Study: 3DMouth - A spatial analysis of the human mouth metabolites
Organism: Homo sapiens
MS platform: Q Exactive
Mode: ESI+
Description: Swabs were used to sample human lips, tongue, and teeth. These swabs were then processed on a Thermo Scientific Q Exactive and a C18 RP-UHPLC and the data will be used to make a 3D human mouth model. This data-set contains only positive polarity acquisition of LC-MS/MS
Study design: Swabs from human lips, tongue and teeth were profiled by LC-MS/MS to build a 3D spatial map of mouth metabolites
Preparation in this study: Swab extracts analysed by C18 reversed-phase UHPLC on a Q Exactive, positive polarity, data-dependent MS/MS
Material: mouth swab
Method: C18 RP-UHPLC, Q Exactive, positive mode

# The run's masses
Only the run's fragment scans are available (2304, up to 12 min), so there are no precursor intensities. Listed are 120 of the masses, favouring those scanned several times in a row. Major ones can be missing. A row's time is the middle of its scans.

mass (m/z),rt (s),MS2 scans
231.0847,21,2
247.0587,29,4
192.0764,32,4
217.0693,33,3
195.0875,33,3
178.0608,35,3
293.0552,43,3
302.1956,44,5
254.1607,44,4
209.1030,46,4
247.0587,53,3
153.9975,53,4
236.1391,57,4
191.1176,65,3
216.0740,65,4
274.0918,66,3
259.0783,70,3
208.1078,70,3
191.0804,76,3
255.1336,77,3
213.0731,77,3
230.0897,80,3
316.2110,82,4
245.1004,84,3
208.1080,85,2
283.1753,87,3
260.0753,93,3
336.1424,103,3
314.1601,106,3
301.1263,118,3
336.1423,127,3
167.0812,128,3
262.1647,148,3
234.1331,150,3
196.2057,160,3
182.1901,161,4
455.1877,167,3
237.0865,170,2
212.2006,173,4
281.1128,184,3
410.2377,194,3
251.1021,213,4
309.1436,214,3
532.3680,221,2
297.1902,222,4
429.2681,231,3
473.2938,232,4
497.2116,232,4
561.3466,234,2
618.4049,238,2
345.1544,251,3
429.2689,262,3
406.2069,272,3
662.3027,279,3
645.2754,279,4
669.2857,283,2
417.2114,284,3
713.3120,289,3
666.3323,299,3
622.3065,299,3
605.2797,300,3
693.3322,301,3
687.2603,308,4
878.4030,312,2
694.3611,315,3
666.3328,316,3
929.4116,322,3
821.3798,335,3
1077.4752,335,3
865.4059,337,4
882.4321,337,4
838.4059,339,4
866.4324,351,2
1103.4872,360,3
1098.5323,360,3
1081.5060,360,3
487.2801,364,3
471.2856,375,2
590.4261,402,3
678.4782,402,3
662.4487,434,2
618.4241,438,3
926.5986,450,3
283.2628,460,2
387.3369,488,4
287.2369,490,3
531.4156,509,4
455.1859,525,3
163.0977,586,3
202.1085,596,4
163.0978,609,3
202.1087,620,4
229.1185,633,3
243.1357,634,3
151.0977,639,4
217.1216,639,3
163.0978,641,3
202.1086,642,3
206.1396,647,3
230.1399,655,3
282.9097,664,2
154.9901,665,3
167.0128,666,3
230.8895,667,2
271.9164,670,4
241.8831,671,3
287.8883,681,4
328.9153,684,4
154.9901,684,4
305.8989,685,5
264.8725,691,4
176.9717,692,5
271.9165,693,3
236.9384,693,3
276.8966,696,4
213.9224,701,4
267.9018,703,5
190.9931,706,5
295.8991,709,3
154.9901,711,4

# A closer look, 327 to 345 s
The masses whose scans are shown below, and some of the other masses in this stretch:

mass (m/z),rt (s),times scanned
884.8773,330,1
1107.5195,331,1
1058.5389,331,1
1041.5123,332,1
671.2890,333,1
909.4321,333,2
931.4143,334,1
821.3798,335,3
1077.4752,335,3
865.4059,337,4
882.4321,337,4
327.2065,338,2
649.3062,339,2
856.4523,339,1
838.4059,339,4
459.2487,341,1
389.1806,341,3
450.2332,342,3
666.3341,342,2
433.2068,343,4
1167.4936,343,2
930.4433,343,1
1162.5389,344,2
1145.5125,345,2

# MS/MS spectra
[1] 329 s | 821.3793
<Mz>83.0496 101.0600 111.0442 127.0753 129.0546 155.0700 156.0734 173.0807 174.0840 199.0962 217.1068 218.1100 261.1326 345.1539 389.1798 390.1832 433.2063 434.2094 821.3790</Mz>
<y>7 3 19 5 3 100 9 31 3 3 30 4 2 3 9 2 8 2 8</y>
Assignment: Tentative composition C38H61O19+.
Peak assignments:
- 821.3790 C38H61O19+ precursor
- 389.1798 C18H29O9+
- 217.1068 C10H17O5+
- 173.0807 C8H13O4+
- 127.0753 C7H11O2+
- 111.0442 C6H7O2+
- 83.0496 C5H7O+
Chance of each structure for C38H60O19 [M+H]+:
- 0.18 O=C1CCCCC(=O)OCCOCCOC(=O)CCCCC(=O)OCCOC(=O)CCCCC(=O)OCCOCCOC(=O)CCCCC(=O)OCCOCCO1 (in silico)
- 0.82 something else

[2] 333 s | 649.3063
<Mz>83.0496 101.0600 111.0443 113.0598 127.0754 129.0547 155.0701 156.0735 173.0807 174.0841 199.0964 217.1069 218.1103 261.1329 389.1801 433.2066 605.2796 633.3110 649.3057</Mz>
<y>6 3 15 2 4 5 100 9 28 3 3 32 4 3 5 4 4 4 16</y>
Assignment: Tentative composition C30H49O15+.
Peak assignments:
- 649.3057 C30H49O15+ precursor
- 605.2796 C28H45O14+
- 389.1801 C18H29O9+
- 217.1069 C10H17O5+
- 173.0807 C8H13O4+
- 129.0547 C6H9O3+
- 127.0754 C7H11O2+
- 111.0443 C6H7O2+
- 83.0496 C5H7O+
Chance of each structure for C30H48O15 [M+H]+:
- 0.22 O=C1CCCCC(=O)OCCOCCOC(=O)CCCCC(=O)OCCOCCOC(=O)CCCCC(=O)OCCOCCO1 (in silico)
- 0.78 something else

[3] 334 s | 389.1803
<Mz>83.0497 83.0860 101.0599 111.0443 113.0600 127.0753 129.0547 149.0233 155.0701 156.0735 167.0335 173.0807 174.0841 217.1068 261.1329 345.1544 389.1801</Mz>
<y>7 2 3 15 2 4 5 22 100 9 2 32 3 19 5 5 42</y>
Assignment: [M+H]+ of C18H28O9; best candidate, uncertain: 1,4,7,14,17-pentaoxacyclotricosane-8,13,18,23-tetrone, O=C1CCCCC(=O)OCCOC(=O)CCCCC(=O)OCCOCCO1.
Peak assignments:
- 389.1801 C18H29O9+ precursor
- 345.1544 C16H25O8+
- 261.1329 C12H21O6+
- 217.1068 C10H17O5+
- 173.0807 C8H13O4+
- 149.0233 C8H5O3+
- 129.0547 C6H9O3+
- 127.0753 C7H11O2+
- 111.0443 C6H7O2+
- 83.0497 C5H7O+
Chance of each structure for C18H28O9 [M+H]+:
- 0.65 1,4,7,14,17-pentaoxacyclotricosane-8,13,18,23-tetrone, O=C1CCCCC(=O)OCCOC(=O)CCCCC(=O)OCCOCCO1
- 0.35 something else

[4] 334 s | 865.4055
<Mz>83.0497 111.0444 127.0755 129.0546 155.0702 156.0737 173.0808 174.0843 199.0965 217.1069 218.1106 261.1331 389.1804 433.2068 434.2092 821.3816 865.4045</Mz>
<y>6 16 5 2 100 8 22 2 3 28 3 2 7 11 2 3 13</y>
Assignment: C40H65O20+; most likely C40H64O20 as [M+H]+. No structure assigned.
Peak assignments:
- 865.4045 C40H65O20+ precursor
- 433.2068 C20H33O10+
- 389.1804 C18H29O9+
- 217.1069 C10H17O5+
- 173.0808 C8H13O4+
- 127.0755 C7H11O2+
- 111.0444 C6H7O2+
- 83.0497 C5H7O+
Chance of each structure for C40H64O20 [M+H]+:
- 0.20 O=C1CCCCC(=O)OCCOCCOC(=O)CCCCC(=O)OCCOCCOC(=O)CCCCC(=O)OCCOCCOC(=O)CCCCC(=O)OCCOCCO1 (in silico)
- 0.80 something else

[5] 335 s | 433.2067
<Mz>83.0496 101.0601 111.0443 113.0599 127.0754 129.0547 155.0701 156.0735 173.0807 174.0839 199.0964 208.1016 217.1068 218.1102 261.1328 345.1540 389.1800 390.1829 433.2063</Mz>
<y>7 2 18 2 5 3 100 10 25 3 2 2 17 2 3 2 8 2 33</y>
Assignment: [M+H]+ of C20H32O10; best candidate, uncertain: 1,4,7,14,17,20-hexaoxacyclohexacosane-8,13,21,26-tetrone, O=C1CCCCC(=O)OCCOCCOC(=O)CCCCC(=O)OCCOCCO1. Likely class: Carboxylic acids and derivatives.
Peak assignments:
- 433.2063 C20H33O10+ precursor
- 389.1800 C18H29O9+
- 217.1068 C10H17O5+
- 173.0807 C8H13O4+
- 127.0754 C7H11O2+
- 111.0443 C6H7O2+
- 83.0496 C5H7O+
Chance of each structure for C20H32O10 [M+H]+:
- 0.67 1,4,7,14,17,20-hexaoxacyclohexacosane-8,13,21,26-tetrone, O=C1CCCCC(=O)OCCOCCOC(=O)CCCCC(=O)OCCOCCO1
- 0.33 something else

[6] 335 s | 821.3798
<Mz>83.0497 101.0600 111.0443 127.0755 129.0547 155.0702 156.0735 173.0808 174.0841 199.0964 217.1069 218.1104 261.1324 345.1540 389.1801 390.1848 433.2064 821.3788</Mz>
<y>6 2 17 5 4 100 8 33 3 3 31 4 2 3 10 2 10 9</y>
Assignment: Tentative composition C38H61O19+.
Peak assignments:
- 821.3788 C38H61O19+ precursor
- 389.1801 C18H29O9+
- 217.1069 C10H17O5+
- 173.0808 C8H13O4+
- 127.0755 C7H11O2+
- 111.0443 C6H7O2+
- 83.0497 C5H7O+
Chance of each structure for C38H60O19 [M+H]+:
- 0.18 O=C1CCCCC(=O)OCCOCCOC(=O)CCCCC(=O)OCCOC(=O)CCCCC(=O)OCCOCCOC(=O)CCCCC(=O)OCCOCCO1 (in silico)
- 0.82 something else

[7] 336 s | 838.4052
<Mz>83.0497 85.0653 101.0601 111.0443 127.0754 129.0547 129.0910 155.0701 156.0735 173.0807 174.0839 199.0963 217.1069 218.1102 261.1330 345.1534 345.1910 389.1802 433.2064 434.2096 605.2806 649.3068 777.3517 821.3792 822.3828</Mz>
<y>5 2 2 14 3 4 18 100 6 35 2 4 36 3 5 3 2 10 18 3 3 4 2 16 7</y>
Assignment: C38H64NO19+; most likely C38H60O19 as [M+NH4]+. No structure assigned.
Peak assignments:
- 821.3792 C38H61O19+
- 389.1802 C18H29O9+
- 261.1330 C12H21O6+
- 217.1069 C10H17O5+
- 199.0963 C10H15O4+
- 173.0807 C8H13O4+
- 129.0910 C7H13O2+
- 129.0547 C6H9O3+
- 111.0443 C6H7O2+
- 83.0497 C5H7O+

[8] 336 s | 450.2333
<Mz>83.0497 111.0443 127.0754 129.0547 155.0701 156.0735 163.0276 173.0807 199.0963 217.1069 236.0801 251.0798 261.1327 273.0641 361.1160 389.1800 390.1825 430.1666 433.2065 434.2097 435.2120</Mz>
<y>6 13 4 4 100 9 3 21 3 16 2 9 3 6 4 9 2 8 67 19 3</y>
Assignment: Likely 1,4,7,14,17,20-hexaoxacyclohexacosane-8,13,21,26-tetrone, O=C1CCCCC(=O)OCCOCCOC(=O)CCCCC(=O)OCCOCCO1 (C20H32O10, [M+NH4]+). Likely class: Carboxylic acids and derivatives.
Peak assignments:
- 433.2065 C20H33O10+
- 389.1800 C18H29O9+
- 217.1069 C10H17O5+
- 173.0807 C8H13O4+
- 111.0443 C6H7O2+
- 83.0497 C5H7O+
Chance of each structure for C20H32O10 [M+NH4]+:
- 0.73 1,4,7,14,17,20-hexaoxacyclohexacosane-8,13,21,26-tetrone, O=C1CCCCC(=O)OCCOCCOC(=O)CCCCC(=O)OCCOCCO1
- 0.27 something else

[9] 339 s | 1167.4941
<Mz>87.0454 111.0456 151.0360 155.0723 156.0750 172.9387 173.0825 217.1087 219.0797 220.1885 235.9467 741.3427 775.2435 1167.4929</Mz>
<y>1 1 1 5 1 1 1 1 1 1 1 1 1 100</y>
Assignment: By mass alone: 111.0456 C6H7O2+, 87.0454 C4H7O2+. No formula scored well. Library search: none.

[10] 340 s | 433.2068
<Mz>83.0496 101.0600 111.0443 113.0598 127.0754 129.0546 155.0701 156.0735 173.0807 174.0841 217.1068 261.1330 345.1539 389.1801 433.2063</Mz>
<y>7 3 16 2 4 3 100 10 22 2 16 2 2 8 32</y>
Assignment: [M+H]+ of C20H32O10; best candidate, uncertain: 1,4,7,14,17,20-hexaoxacyclohexacosane-8,13,21,26-tetrone, O=C1CCCCC(=O)OCCOCCOC(=O)CCCCC(=O)OCCOCCO1. Likely class: Carboxylic acids and derivatives.
Peak assignments:
- 433.2063 C20H33O10+ precursor
- 389.1801 C18H29O9+
- 217.1068 C10H17O5+
- 173.0807 C8H13O4+
- 127.0754 C7H11O2+
- 111.0443 C6H7O2+
- 83.0496 C5H7O+
Chance of each structure for C20H32O10 [M+H]+:
- 0.67 1,4,7,14,17,20-hexaoxacyclohexacosane-8,13,21,26-tetrone, O=C1CCCCC(=O)OCCOCCOC(=O)CCCCC(=O)OCCOCCO1
- 0.33 something else

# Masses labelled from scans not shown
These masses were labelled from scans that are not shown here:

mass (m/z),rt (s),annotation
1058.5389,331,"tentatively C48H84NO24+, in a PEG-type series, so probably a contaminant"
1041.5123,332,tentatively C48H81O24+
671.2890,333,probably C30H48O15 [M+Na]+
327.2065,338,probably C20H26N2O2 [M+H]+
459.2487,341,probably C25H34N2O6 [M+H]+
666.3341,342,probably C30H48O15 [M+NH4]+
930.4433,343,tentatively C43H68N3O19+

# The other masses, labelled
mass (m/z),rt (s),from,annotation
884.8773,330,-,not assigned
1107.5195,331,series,"likely an ethoxylated polymer, one of a series 44.026 Da apart in neutral mass"
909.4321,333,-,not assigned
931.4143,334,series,"likely an ethoxylated polymer, one of a series 44.026 Da apart in neutral mass"
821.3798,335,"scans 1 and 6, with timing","probably [M+H]+ of the molecule that gives 838.4059 (C38H60O19), in a PEG-type series, so probably a contaminant"
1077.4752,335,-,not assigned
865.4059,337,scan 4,probably C40H64O20 [M+H]+
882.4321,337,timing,probably [M+NH4]+ of the molecule that gives 865.4059 (C40H64O20)
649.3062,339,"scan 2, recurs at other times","tentatively C30H49O15+ (perhaps background, or a peak's tail)"
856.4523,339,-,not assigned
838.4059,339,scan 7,"probably C38H60O19 [M+NH4]+, in a PEG-type series, so probably a contaminant"
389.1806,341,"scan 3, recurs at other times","tentatively 1,4,7,14,17-pentaoxacyclotricosane-8,13,18,23-tetrone, C18H28O9 [M+H]+, usually a lab contaminant (perhaps background, or a peak's tail)"
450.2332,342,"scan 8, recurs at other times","likely 1,4,7,14,17,20-hexaoxacyclohexacosane-8,13,21,26-tetrone, C20H32O10 [M+NH4]+, usually a lab contaminant (perhaps background, or a peak's tail)"
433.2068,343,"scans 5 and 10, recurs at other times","tentatively 1,4,7,14,17,20-hexaoxacyclohexacosane-8,13,21,26-tetrone, C20H32O10 [M+H]+, usually a lab contaminant (perhaps background, or a peak's tail)"
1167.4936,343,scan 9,not assigned
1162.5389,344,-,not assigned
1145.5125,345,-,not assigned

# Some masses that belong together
- At 337 s, 2 masses probably come from one molecule, C40H64O20: 865.4059 [M+H]+ and 882.4321 [M+NH4]+.
- At 339 s, 2 masses probably come from one molecule, C38H60O19, in a PEG-type series, so probably a contaminant: 838.4059 [M+NH4]+ and 821.3798 [M+H]+.